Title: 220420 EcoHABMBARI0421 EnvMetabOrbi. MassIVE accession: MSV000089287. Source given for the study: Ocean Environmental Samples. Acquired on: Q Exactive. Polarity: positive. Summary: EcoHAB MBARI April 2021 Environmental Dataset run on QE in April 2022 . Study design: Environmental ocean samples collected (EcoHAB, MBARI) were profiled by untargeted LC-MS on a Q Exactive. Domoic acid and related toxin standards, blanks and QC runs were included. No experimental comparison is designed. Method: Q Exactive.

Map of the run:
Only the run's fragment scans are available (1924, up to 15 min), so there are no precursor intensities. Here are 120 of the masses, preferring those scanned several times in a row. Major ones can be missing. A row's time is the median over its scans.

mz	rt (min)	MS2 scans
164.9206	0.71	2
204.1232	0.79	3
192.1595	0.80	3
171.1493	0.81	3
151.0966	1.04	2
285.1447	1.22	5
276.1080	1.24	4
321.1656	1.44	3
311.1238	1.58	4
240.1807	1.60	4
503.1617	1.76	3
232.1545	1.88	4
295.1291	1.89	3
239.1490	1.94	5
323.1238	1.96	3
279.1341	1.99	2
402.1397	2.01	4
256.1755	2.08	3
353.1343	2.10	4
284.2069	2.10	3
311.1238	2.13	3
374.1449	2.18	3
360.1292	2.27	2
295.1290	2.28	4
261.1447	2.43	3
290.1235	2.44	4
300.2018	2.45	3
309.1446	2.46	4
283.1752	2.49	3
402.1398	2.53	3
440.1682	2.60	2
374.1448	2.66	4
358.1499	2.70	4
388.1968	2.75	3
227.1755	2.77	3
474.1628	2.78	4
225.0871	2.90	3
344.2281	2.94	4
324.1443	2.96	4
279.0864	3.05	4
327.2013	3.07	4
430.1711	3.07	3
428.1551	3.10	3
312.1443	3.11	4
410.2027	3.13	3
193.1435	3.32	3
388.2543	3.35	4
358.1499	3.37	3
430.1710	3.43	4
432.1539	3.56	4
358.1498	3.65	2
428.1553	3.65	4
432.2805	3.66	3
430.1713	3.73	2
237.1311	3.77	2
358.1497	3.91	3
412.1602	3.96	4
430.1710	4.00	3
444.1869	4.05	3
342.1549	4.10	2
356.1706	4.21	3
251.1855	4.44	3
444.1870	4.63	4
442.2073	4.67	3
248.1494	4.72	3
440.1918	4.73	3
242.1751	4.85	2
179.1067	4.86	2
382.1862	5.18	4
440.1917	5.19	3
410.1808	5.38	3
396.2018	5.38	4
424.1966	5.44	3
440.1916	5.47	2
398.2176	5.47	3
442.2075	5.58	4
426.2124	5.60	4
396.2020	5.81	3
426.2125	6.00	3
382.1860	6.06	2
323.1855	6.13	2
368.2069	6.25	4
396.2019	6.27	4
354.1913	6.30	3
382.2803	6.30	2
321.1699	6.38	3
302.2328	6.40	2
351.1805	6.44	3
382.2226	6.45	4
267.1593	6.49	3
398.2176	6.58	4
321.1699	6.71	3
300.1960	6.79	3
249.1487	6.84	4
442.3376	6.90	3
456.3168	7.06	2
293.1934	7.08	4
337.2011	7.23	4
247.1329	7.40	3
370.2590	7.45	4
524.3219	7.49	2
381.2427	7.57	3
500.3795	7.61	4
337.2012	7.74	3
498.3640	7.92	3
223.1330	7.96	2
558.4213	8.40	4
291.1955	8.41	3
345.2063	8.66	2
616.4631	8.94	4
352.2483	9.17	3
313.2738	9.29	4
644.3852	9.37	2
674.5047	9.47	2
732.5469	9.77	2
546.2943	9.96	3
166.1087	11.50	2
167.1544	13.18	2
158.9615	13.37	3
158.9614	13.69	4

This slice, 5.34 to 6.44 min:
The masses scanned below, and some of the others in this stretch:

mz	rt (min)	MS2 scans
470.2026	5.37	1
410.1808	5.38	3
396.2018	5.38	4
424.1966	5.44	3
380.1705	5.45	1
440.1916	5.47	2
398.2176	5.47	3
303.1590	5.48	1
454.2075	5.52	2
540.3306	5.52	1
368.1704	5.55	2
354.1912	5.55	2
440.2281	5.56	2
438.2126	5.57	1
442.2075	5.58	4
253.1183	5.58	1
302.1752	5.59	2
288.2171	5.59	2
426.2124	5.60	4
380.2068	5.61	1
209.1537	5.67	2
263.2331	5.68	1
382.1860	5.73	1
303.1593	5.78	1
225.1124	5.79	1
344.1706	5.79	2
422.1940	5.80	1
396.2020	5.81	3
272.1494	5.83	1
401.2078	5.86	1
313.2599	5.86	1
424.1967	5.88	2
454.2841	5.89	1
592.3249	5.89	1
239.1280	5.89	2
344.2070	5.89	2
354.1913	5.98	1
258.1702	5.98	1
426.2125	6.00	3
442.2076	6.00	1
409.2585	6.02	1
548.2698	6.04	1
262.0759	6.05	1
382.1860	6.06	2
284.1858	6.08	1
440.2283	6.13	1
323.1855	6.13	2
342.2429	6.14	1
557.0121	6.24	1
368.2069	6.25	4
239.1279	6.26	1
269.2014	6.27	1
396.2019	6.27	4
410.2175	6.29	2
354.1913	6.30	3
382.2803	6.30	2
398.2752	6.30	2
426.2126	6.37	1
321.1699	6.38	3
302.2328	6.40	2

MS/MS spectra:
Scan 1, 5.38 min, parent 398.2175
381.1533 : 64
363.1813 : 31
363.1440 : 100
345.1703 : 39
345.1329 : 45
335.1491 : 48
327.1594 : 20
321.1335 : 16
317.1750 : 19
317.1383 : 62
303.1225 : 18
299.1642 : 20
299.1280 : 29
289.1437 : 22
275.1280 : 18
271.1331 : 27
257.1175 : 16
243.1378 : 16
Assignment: Ion C20H32NO7+, likely [M+NH4]+ of C20H28O7; structure open.
Annotated peaks:
- 363.1813 C20H27O6+
- 345.1703 C20H25O5+
- 335.1491 C18H23O6+
- 327.1594 C20H23O4+
- 321.1335 C17H21O6+
- 317.1750 C19H25O4+
- 317.1383 C18H21O5+
- 303.1225 C17H19O5+
- 299.1642 C19H23O3+
- 299.1280 C18H19O4+
- 289.1437 C17H21O4+
- 271.1331 C17H19O3+

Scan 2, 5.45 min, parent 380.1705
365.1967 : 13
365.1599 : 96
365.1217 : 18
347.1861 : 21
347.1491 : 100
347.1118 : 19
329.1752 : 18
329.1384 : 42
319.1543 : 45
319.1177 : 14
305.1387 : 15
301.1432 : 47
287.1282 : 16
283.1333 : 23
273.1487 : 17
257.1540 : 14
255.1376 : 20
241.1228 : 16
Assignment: Ion formula C19H26NO7+; adduct and structure open. This scan alone may not settle the call.

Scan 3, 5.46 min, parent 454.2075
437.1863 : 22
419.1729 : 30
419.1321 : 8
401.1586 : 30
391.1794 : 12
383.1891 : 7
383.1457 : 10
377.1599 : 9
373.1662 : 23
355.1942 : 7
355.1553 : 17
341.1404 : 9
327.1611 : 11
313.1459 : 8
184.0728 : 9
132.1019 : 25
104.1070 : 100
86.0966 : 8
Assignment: Ion formula probably C22H32NO9+.
Annotated peaks:
- 377.1599 C20H25O7+
- 355.1553 C21H23O5+

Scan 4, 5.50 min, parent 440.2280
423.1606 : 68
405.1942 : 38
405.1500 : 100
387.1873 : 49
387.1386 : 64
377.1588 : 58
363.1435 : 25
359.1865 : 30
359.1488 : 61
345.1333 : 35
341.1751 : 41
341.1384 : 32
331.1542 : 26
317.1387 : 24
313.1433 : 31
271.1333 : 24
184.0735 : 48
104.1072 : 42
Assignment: Small ions: 104.1072 C5H14NO+. Commonly read as 104.1072 (choline), though other structures fit.

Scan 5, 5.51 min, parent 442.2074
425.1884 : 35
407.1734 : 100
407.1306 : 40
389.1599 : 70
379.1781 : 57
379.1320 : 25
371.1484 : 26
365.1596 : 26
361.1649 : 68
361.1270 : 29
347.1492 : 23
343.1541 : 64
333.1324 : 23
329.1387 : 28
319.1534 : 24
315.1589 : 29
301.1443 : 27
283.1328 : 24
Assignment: Ion C21H32NO9+, likely [M+NH4]+ of C21H28O9; structure open.
Annotated peaks:
- 389.1599 C21H25O7+
- 371.1484 C21H23O6+
- 365.1596 C19H25O7+
- 361.1649 C20H25O6+
- 347.1492 C19H23O6+
- 343.1541 C20H23O5+
- 329.1387 C19H21O5+
- 319.1534 C18H23O5+
- 315.1589 C19H23O4+
- 301.1443 C18H21O4+
- 283.1328 C18H19O3+

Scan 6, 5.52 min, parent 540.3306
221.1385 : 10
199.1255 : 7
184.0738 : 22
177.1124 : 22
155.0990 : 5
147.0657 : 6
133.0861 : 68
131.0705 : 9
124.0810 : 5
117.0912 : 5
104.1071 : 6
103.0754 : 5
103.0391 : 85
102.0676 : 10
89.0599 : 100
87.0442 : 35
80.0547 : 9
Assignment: Small ions: 147.0657 C6H11O4+, 133.0861 C6H13O3+, 131.0705 C6H11O3+, 104.1071 C5H14NO+, 103.0754 C5H11O2+, 103.0391 C4H7O3+, 89.0599 C4H9O2+, 87.0442 C4H7O2+. Commonly read as 133.0861 (polyethylene glycol unit), 89.0599 (polyethylene glycol unit), though other structures fit. Formula candidates: C25H51NO9P+, score 0.32.

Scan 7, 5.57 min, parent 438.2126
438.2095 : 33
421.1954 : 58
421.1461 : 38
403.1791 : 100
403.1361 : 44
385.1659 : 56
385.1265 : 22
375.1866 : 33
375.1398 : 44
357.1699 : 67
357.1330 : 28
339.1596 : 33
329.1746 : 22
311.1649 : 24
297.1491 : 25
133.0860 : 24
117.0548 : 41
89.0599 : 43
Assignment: Ion C22H32NO8+, likely [M+NH4]+ of C22H28O8; structure open.
Annotated peaks:
- 438.2095 C22H32NO8+ (precursor)
- 385.1659 C22H25O6+
- 357.1699 C21H25O5+
- 357.1330 C20H21O6+
- 339.1596 C21H23O4+
- 329.1746 C20H25O4+
- 311.1649 C20H23O3+
- 297.1491 C19H21O3+
- 133.0860 C6H13O3+
- 117.0548 C5H9O3+
- 89.0599 C4H9O2+

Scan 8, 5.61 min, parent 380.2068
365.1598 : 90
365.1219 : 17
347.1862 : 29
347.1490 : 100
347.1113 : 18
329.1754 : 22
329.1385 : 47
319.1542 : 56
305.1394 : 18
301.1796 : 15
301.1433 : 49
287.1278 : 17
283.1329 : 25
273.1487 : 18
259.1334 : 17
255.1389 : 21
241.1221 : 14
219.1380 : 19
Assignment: Ion C20H30NO6+, likely [M+NH4]+ of C20H26O6; structure open.

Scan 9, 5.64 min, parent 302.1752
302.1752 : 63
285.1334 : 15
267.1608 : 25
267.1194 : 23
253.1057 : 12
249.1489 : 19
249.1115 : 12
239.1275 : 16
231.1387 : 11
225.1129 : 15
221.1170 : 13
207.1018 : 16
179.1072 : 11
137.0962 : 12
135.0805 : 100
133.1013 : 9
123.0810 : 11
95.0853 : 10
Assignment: Ion C18H24NO3+, likely [M+NH4]+ of C18H20O3; structure open.
Annotated peaks:
- 302.1752 C18H24NO3+ (precursor)
- 249.1489 C15H21O3+
- 231.1387 C15H19O2+
- 221.1170 C13H17O3+
- 207.1018 C12H15O3+
- 179.1072 C11H15O2+
- 137.0962 C9H13O+
- 135.0805 C9H11O+
- 133.1013 C10H13+
- 123.0810 C8H11O+
- 95.0853 C7H11+

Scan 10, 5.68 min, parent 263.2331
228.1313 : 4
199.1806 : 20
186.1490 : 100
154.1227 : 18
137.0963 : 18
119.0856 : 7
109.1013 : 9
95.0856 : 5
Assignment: Formula candidates: C13H31N2O3+, score 0.22.

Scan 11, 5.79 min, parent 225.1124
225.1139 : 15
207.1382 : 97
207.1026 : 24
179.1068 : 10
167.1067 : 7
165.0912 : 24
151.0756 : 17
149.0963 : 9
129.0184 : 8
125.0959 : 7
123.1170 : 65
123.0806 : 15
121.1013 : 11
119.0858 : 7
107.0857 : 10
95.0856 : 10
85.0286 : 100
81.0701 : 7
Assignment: Ion C12H17O4+, likely [M+H]+ of C12H16O4; structure open.
Annotated peaks:
- 225.1139 C12H17O4+ (precursor)
- 207.1026 C12H15O3+
- 179.1068 C11H15O2+
- 167.1067 C10H15O2+
- 165.0912 C10H13O2+
- 151.0756 C9H11O2+
- 149.0963 C10H13O+
- 129.0184 C5H5O4+
- 125.0959 C8H13O+
- 123.1170 C9H15+
- 123.0806 C8H11O+
- 121.1013 C9H13+
- 119.0858 C9H11+
- 107.0857 C8H11+
- 95.0856 C7H11+
- 85.0286 C4H5O2+
- 81.0701 C6H9+

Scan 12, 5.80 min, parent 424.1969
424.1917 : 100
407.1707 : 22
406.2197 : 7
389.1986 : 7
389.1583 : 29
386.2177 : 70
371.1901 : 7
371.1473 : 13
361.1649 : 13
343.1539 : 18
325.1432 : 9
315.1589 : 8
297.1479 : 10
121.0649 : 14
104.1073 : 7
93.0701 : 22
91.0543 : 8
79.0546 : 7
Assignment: Losses from the precursor: NH3 to 407.1707. Small ions: 121.0649 C8H9O+, 104.1073 C5H14NO+, 93.0701 C7H9+, 91.0543 C7H7+, 79.0546 C6H7+.

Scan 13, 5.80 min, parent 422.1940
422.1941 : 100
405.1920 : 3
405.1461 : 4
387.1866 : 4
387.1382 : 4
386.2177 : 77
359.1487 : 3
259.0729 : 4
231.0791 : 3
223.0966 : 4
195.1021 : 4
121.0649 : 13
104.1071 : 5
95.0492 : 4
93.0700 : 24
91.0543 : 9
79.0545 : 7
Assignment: Losses from the precursor: HCl to 386.2177. Small ions: 121.0649 C8H9O+, 104.1071 C5H14NO+, 93.0700 C7H9+, 91.0543 C7H7+, 79.0545 C6H7+.

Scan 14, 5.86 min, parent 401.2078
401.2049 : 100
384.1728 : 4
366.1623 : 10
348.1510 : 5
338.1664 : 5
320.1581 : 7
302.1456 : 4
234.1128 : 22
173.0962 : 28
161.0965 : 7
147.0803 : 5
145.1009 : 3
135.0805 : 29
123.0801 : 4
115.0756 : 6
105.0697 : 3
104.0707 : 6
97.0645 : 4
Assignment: Small ions: 147.0803 C10H11O+, 145.1009 C11H13+, 135.0805 C9H11O+, 123.0801 C8H11O+, 115.0756 C6H11O2+, 105.0697 C8H9+, 104.0707 C4H10NO2+, 97.0645 C6H9O+. Formula candidates: C22H29N2O5+, score 0.19.

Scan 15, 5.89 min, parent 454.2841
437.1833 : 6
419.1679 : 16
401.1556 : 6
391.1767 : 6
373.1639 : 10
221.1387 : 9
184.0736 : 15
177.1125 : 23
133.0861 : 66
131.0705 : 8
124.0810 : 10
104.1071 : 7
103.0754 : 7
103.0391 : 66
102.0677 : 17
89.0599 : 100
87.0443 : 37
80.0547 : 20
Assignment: Small ions: 133.0861 C6H13O3+, 131.0705 C6H11O3+, 104.1071 C5H14NO+, 103.0754 C5H11O2+, 103.0391 C4H7O3+, 89.0599 C4H9O2+, 87.0443 C4H7O2+. Commonly read as 133.0861 (polyethylene glycol unit), 89.0599 (polyethylene glycol unit), though other structures fit.

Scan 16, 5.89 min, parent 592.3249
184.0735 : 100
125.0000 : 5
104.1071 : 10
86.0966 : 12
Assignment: Formula candidates: C28H51NO10P+, score 0.75; C33H47NNaO7+, score 0.22. Top candidate: [M+H]+ of C28H50NO10P. Under C28H51NO10P+: peaks explained: 184.0735 C5H15NO4P+, 125.0000 C2H6O4P+, 104.1071 C5H14NO+, 86.0966 C5H12N+.

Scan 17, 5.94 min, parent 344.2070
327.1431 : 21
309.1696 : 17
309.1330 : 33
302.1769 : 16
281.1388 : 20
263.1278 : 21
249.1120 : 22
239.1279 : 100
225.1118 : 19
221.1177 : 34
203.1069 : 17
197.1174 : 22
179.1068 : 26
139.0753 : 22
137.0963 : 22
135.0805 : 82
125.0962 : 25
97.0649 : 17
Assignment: Ion C17H30NO6+, likely [M+NH4]+ of C17H26O6; structure open.
Annotated peaks:
- 309.1696 C17H25O5+
- 281.1388 C15H21O5+
- 263.1278 C15H19O4+
- 249.1120 C14H17O4+
- 239.1279 C13H19O4+
- 225.1118 C12H17O4+
- 197.1174 C11H17O3+
- 179.1068 C11H15O2+
- 139.0753 C8H11O2+
- 137.0963 C9H13O+
- 135.0805 C9H11O+
- 125.0962 C8H13O+
- 97.0649 C6H9O+

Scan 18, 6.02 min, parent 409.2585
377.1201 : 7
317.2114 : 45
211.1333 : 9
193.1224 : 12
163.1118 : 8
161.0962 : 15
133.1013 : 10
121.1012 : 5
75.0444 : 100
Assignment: Ion formula probably C23H37O6+.
Annotated peaks:
- 317.2114 C20H29O3+
- 211.1333 C12H19O3+
- 193.1224 C12H17O2+
- 163.1118 C11H15O+
- 161.0962 C11H13O+
- 133.1013 C10H13+
- 121.1012 C9H13+
- 75.0444 C3H7O2+

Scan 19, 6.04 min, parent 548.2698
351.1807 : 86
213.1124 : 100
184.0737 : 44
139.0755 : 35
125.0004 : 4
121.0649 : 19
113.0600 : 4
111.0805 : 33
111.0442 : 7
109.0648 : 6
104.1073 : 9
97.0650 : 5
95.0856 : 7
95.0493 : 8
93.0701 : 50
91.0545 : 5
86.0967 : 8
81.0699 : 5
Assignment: Formula candidates: C25H42NO12+, score 0.81. Under C25H42NO12+: assigned ions: 351.1807 C19H27O6+, 213.1124 C11H17O4+, 139.0755 C8H11O2+, 121.0649 C8H9O+, 113.0600 C6H9O2+, 111.0805 C7H11O+, 111.0442 C6H7O2+, 109.0648 C7H9O+, 97.0650 C6H9O+, 95.0856 C7H11+, 95.0493 C6H7O+, 93.0701 C7H9+, 91.0545 C7H7+, 81.0699 C6H9+.

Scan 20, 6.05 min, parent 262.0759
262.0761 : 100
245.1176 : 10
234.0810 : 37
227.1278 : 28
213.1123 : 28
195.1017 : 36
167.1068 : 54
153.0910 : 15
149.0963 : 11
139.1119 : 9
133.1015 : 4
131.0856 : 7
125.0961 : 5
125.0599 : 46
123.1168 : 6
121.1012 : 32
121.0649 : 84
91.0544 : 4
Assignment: Losses from the precursor: CO to 234.0810. Small ions: 167.1068 C10H15O2+, 153.0910 C9H13O2+, 139.1119 C9H15O+, 131.0856 C10H11+, 125.0961 C8H13O+, 125.0599 C7H9O2+, 123.1168 C9H15+, 121.1012 C9H13+, 121.0649 C8H9O+.

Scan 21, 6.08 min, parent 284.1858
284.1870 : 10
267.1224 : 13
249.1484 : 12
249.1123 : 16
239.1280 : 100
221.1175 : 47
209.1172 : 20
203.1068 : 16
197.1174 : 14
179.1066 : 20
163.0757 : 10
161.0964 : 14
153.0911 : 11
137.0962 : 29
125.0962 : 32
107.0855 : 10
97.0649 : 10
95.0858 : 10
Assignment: Ion C15H26NO4+, likely [M+NH4]+ of C15H22O4; structure open. This scan alone may not settle the call.
Annotated peaks:
- 284.1870 C15H26NO4+ (precursor)
- 249.1484 C15H21O3+
- 239.1280 C13H19O4+
- 221.1175 C13H17O3+
- 209.1172 C12H17O3+
- 203.1068 C13H15O2+
- 197.1174 C11H17O3+
- 179.1066 C11H15O2+
- 153.0911 C9H13O2+
- 137.0962 C9H13O+
- 125.0962 C8H13O+
- 107.0855 C8H11+
- 97.0649 C6H9O+
- 95.0858 C7H11+

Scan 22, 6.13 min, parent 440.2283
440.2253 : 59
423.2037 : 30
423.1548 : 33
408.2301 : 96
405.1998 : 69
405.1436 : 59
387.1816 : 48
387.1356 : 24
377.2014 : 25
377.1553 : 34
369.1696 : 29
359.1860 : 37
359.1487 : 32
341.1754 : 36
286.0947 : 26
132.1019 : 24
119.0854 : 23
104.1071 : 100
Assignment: Small ions: 132.1019 C6H14NO2+, 119.0854 C9H11+, 104.1071 C5H14NO+. Commonly read as 104.1071 (choline), though other structures fit.

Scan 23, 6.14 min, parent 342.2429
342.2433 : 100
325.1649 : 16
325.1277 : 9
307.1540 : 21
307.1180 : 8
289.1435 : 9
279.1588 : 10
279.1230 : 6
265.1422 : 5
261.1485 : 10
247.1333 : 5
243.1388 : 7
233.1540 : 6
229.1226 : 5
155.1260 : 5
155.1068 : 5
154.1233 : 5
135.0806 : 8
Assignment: Ion C22H32NO2+, likely [M+H]+ of C22H31NO2; structure open.

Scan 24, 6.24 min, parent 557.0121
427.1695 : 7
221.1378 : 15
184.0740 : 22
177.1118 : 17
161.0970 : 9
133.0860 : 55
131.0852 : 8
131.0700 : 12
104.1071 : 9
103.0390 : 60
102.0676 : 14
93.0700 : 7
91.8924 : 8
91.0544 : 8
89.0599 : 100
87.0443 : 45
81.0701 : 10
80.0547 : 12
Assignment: Small ions: 133.0860 C6H13O3+, 131.0700 C6H11O3+, 104.1071 C5H14NO+, 103.0390 C4H7O3+, 93.0700 C7H9+, 91.0544 C7H7+, 89.0599 C4H9O2+, 87.0443 C4H7O2+, 81.0701 C6H9+. Commonly read as 133.0860 (polyethylene glycol unit), 89.0599 (polyethylene glycol unit), though other structures fit.

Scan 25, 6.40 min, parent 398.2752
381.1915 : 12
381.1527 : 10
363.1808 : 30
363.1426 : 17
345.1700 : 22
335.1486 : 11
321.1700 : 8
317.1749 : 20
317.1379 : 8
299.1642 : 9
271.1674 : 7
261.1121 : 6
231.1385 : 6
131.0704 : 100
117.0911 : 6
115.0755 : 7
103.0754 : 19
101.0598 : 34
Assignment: Ion C18H40NO8+, likely [M+NH4]+ of C18H36O8; structure open.
Annotated peaks:
- 131.0704 C6H11O3+
- 117.0911 C6H13O2+
- 115.0755 C6H11O2+
- 103.0754 C5H11O2+
- 101.0598 C5H9O2+
Chance of each structure for C18H36O8 [M+NH4]+:
- CC(O)COC(C)COC(C)COC(C)COC(C)COC(C)C(=O)O (in silico), p=13%
- CC(O)COC(C)COC(C)COC(C)C(=O)OC(C)COC(C)CO, p=4%
- not listed, p=83%

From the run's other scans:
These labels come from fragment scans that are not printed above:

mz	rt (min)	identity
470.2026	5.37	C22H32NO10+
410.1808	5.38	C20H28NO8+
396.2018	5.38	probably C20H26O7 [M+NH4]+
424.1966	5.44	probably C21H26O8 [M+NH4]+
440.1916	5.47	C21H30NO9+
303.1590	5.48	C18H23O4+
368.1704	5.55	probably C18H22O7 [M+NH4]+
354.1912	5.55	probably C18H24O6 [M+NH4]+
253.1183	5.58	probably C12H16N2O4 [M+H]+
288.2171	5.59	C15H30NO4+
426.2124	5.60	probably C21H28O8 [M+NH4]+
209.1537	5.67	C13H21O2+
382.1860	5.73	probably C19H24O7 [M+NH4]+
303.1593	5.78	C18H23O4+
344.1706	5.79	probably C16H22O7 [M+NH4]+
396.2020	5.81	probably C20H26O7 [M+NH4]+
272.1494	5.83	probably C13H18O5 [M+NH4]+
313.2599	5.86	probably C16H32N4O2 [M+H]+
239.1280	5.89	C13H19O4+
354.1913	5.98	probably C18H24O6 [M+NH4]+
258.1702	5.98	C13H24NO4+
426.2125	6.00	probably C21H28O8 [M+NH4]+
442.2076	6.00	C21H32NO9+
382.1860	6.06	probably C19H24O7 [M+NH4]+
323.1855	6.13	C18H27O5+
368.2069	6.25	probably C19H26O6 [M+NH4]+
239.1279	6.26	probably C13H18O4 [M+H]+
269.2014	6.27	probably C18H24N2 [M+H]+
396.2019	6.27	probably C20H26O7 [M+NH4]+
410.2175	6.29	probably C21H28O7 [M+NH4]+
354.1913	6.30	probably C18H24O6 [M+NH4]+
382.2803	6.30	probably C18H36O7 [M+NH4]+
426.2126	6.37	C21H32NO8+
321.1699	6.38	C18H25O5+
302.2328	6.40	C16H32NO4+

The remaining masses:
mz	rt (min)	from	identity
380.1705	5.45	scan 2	probably C19H26NO7+
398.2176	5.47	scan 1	probably C20H28O7 [M+NH4]+
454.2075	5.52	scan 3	tentatively C22H32NO9+
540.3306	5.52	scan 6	no label
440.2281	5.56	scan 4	no label
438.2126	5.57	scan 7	probably C22H28O8 [M+NH4]+
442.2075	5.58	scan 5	probably C21H28O9 [M+NH4]+
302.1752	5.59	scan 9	probably C18H20O3 [M+NH4]+
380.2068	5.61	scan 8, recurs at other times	probably C20H26O6 [M+NH4]+ (perhaps background, or a peak's tail)
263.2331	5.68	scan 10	no label
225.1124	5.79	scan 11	probably C12H16O4 [M+H]+
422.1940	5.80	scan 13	no label
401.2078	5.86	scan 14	no label
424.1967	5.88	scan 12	no label
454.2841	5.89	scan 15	no label
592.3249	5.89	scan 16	no label
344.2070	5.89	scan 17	probably C17H26O6 [M+NH4]+
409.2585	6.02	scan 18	tentatively C23H37O6+
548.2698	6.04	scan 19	no label
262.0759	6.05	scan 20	no label
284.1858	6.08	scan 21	probably C15H22O4 [M+NH4]+
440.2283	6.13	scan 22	no label
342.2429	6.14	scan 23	probably C22H31NO2 [M+H]+
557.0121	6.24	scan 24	no label
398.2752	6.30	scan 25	probably C18H36O8 [M+NH4]+